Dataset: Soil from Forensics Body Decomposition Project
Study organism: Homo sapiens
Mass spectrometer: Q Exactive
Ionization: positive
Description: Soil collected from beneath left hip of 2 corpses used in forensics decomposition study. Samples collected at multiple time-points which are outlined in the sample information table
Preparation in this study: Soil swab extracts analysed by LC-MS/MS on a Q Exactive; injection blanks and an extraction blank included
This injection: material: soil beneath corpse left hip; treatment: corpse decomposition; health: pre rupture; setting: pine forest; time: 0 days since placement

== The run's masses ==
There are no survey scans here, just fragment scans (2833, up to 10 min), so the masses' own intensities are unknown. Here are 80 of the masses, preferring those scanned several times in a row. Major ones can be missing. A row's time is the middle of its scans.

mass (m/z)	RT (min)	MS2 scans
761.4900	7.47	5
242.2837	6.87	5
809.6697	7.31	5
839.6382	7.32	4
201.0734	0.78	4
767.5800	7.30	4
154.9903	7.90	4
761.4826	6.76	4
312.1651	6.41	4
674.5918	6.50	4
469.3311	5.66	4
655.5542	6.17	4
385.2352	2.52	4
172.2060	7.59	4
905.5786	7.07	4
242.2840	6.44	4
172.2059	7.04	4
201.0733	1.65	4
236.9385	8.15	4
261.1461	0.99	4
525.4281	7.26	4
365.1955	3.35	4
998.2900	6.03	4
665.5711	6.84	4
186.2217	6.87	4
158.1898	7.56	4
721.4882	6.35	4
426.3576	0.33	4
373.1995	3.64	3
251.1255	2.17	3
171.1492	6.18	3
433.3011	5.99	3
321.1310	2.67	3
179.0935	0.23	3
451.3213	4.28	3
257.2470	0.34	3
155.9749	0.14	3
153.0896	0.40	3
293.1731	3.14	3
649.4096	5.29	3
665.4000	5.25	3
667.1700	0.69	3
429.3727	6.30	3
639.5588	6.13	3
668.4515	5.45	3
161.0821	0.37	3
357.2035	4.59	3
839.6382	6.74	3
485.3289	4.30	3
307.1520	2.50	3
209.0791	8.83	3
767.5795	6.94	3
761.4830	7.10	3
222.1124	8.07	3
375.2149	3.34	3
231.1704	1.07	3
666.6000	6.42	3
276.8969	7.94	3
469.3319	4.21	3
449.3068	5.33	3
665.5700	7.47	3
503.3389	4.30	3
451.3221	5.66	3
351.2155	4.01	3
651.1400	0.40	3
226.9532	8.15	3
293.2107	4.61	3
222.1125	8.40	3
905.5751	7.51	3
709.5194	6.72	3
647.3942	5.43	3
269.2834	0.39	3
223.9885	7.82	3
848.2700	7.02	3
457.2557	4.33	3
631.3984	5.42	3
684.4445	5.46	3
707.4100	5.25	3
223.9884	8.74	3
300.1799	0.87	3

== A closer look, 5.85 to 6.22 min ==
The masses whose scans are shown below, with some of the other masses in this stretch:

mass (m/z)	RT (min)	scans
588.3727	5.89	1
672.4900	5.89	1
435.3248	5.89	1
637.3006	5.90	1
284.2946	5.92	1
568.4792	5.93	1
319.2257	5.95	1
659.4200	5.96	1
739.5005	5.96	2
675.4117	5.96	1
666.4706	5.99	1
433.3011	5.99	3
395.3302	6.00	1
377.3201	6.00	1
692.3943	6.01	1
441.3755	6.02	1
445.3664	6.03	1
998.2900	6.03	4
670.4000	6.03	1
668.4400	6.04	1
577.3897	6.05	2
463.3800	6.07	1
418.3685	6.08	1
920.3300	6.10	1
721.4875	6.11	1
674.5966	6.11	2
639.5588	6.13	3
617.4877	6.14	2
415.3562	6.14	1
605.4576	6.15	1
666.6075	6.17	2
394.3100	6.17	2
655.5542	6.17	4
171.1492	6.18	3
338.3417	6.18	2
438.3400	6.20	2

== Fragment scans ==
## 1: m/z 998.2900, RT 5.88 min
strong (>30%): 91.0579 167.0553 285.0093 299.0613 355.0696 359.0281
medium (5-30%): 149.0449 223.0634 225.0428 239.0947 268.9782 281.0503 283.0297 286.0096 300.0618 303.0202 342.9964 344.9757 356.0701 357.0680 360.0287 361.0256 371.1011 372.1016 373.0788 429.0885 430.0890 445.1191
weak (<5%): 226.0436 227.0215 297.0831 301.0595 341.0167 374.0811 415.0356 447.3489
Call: Reads as siloxane background ion.

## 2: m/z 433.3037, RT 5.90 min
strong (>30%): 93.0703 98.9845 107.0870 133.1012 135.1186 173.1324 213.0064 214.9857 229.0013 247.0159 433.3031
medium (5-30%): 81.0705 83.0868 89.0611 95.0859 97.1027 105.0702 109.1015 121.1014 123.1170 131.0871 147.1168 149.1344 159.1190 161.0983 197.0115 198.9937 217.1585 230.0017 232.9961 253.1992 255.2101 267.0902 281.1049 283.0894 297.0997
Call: By mass alone: 173.1324 C13H17+, 147.1168 C11H15+, 123.1170 C9H15+, 109.1015 C8H13+, 105.0702 C8H9+, 95.0859 C7H11+, 93.0703 C7H9+, 81.0705 C6H9+.

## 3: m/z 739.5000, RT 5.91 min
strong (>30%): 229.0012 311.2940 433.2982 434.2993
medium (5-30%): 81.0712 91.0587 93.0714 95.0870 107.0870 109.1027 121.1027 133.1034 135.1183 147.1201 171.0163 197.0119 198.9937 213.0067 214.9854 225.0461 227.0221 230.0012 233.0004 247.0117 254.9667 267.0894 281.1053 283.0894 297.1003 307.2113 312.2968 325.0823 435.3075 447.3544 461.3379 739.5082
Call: Ranked ion formulas (unconfirmed): C40H72N2O8P+ 0.08.

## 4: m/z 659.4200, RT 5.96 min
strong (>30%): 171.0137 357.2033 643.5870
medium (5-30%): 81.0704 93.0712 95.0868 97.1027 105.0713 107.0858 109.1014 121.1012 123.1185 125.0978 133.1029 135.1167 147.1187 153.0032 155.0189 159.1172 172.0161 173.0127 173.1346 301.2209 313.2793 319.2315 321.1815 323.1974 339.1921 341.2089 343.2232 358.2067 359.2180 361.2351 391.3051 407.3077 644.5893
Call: By mass alone: 159.1172 C12H15+, 135.1167 C10H15+, 109.1014 C8H13+, 107.0858 C8H11+, 81.0704 C6H9+.

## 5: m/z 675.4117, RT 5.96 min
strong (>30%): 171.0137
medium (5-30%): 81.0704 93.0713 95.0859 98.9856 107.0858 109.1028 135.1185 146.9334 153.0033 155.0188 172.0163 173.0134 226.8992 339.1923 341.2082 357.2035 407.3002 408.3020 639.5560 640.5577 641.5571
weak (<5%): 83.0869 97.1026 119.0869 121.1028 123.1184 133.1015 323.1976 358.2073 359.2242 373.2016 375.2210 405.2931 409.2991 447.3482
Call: By mass alone: 107.0858 C8H11+, 95.0859 C7H11+, 81.0704 C6H9+.

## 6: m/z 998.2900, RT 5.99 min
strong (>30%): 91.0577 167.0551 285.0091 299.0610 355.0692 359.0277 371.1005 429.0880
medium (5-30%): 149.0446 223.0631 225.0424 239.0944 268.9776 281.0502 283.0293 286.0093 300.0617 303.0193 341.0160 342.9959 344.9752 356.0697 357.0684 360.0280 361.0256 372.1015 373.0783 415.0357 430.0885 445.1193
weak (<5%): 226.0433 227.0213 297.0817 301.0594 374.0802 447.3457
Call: Reads as siloxane background ion.

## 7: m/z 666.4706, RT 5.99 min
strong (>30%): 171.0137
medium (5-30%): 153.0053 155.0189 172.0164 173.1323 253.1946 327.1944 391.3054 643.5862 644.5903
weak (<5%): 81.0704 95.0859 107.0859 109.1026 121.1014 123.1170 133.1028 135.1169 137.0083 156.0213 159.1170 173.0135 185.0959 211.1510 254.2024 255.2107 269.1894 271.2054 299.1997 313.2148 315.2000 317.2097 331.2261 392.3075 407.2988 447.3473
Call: Likely formula C41H60O6 ([M+NH4]+, ion C41H64NO6+). Some main peaks are unassigned, so the spectrum may be mixed.

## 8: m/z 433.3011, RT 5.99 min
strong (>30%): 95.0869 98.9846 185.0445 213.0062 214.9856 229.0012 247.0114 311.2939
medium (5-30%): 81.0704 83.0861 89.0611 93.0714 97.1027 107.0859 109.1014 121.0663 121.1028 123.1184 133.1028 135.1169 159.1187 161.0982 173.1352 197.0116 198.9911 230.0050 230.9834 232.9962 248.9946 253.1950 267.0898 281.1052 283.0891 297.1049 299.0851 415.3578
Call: By mass alone: 135.1169 C10H15+, 109.1014 C8H13+, 107.0859 C8H11+, 83.0861 C6H11+, 81.0704 C6H9+.

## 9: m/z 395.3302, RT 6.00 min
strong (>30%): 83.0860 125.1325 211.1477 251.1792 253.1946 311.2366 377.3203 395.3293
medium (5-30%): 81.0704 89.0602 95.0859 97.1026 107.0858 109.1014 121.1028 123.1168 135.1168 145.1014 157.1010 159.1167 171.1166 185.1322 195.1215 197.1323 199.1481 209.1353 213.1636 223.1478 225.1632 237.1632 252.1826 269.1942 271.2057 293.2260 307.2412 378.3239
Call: Ion formula C28H43O+; adduct and structure open. Class: Steroids and steroid derivatives.
Ranked candidates for C28H42O [M+H]+: 20% CC(C)C(C)C=CC(C)C1CC=C2C3=C(CCC21C)C1(C)CCC(O)CC1=CC3 | 80% not listed
Fragment ions: 395.3293 C28H43O+ (precursor) | 377.3203 C28H41+ (H2O lost) | 311.2366 C22H31O+ (C6H12 lost) | 307.2412 C23H31+ (C5H12O lost) | 293.2260 C22H29+ | 271.2057 C19H27O+ | 253.1946 C19H25+ | 251.1792 C19H23+ | 237.1632 C18H21+ | 225.1632 C17H21+ | 223.1478 C17H19+ | 213.1636 C16H21+ | 211.1477 C16H19+ | 199.1481 C15H19+ | 197.1323 C15H17+ | 185.1322 C14H17+ | 171.1166 C13H15+ | 159.1167 C12H15+ | 157.1010 C12H13+ | 145.1014 C11H13+ | 135.1168 C10H15+ | 125.1325 C9H17+ | 123.1168 C9H15+ | 109.1014 C8H13+ | 107.0858 C8H11+ | 95.0859 C7H11+ | 83.0860 C6H11+ | 81.0704 C6H9+

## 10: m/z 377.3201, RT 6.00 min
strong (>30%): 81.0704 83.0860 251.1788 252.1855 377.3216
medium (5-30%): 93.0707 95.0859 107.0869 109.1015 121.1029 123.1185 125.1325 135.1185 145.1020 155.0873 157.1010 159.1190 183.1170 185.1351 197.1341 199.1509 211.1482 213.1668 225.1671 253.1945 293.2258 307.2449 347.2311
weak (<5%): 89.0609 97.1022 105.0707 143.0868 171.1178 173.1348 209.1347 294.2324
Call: Ion formula C28H41+; adduct and structure open. Class: Steroids and steroid derivatives.
Ranked candidates: 10% CC(C)C(C)C=CC(C)C1CCC2C3=CC=C4C=CCCC4(C)C3=CCC21C as [M+H]+ | 3% 1alpha-hydroxyvitamin D2, C=C1C(=CC=C2CCCC3(C)C2CCC3C(C)C=CC(C)C(C)C)CC(O)CC1O as [M+H-2H2O]+ | 87% not listed
Fragment ions: 377.3216 C28H41+ (precursor) | 293.2258 C22H29+ (C6H12 lost) | 253.1945 C19H25+ | 251.1788 C19H23+ | 211.1482 C16H19+ | 183.1170 C14H15+ | 171.1178 C13H15+ | 157.1010 C12H13+ | 145.1020 C11H13+ | 125.1325 C9H17+ | 109.1015 C8H13+ | 105.0707 C8H9+ | 95.0859 C7H11+ | 93.0707 C7H9+ | 83.0860 C6H11+ | 81.0704 C6H9+

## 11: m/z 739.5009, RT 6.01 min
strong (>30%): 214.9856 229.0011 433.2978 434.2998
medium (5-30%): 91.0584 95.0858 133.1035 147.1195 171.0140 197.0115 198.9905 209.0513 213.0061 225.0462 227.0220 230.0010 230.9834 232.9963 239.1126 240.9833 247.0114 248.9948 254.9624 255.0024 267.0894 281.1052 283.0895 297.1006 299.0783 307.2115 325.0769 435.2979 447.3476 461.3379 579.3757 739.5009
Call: By mass alone: 95.0858 C7H11+. Ranked ion formulas (unconfirmed): C40H72N2O8P+ 0.20.

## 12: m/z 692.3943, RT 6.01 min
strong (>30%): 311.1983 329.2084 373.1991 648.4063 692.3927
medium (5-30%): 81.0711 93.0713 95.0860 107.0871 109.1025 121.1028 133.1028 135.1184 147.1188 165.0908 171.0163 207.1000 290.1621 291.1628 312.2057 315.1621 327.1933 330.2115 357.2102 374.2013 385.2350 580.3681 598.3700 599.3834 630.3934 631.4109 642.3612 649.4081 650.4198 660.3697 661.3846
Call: Neutral losses: CH4O to 660.3697, CO2 to 648.4063. By mass alone: 95.0860 C7H11+.

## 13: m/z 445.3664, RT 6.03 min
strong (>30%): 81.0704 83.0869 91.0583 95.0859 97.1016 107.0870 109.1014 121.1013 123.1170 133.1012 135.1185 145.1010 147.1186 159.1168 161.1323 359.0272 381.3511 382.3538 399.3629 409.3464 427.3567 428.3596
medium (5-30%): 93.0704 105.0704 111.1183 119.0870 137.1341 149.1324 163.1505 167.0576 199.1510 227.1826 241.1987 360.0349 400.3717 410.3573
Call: Ion formula C29H49O3+; adduct and structure open.
Fragment ions: 427.3567 C29H47O2+ (H2O lost) | 409.3464 C29H45O+ (2 H2O lost) | 400.3717 C28H48O+• | 399.3629 C28H47O+ (CH2O2 lost) | 381.3511 C28H45+ (CH2O2 + H2O lost) | 161.1323 C12H17+ | 159.1168 C12H15+ | 149.1324 C11H17+ | 145.1010 C11H13+ | 123.1170 C9H15+ | 109.1014 C8H13+ | 105.0704 C8H9+ | 97.1016 C7H13+ | 95.0859 C7H11+ | 93.0704 C7H9+ | 81.0704 C6H9+

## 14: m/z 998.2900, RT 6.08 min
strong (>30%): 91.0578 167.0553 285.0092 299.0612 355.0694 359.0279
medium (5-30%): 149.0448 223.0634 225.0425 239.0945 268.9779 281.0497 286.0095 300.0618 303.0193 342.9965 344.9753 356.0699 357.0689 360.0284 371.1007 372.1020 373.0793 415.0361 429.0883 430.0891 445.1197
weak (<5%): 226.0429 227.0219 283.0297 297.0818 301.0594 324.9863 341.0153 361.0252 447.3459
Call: Reads as siloxane background ion.

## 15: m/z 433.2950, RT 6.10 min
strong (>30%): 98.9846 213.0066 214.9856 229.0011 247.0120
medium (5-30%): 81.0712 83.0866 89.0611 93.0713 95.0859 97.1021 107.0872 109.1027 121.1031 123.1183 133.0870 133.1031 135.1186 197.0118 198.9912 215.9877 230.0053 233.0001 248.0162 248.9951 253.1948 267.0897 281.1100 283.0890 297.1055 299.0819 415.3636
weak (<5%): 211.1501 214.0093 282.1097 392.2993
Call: By mass alone: 97.1021 C7H13+, 95.0859 C7H11+.

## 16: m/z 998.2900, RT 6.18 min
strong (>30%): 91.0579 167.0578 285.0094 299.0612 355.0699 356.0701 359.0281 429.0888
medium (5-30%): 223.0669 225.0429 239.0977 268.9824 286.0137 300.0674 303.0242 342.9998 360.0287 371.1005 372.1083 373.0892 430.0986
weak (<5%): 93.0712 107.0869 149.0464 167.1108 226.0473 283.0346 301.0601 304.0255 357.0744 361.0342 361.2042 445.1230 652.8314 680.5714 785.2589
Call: Reads as siloxane background ion.

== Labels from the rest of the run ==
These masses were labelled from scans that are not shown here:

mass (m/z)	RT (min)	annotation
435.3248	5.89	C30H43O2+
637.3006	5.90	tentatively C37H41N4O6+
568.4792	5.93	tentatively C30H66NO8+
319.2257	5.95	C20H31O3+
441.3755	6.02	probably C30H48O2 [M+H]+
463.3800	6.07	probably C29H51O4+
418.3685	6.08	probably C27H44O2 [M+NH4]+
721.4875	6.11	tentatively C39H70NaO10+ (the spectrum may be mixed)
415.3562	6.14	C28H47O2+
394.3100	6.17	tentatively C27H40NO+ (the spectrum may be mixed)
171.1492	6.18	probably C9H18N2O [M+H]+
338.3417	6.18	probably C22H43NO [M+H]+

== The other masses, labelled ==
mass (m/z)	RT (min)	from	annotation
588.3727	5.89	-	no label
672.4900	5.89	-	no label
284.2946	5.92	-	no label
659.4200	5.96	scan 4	no label
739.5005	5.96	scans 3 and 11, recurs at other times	no label (perhaps background, or a peak's tail)
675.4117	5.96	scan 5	no label
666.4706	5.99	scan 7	probably C41H60O6 [M+NH4]+ (the spectrum may be mixed)
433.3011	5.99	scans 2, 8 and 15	no label
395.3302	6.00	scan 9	C28H43O+
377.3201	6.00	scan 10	C28H41+
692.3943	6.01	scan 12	no label
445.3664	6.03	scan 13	C29H49O3+
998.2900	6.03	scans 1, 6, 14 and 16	probably a siloxane background ion
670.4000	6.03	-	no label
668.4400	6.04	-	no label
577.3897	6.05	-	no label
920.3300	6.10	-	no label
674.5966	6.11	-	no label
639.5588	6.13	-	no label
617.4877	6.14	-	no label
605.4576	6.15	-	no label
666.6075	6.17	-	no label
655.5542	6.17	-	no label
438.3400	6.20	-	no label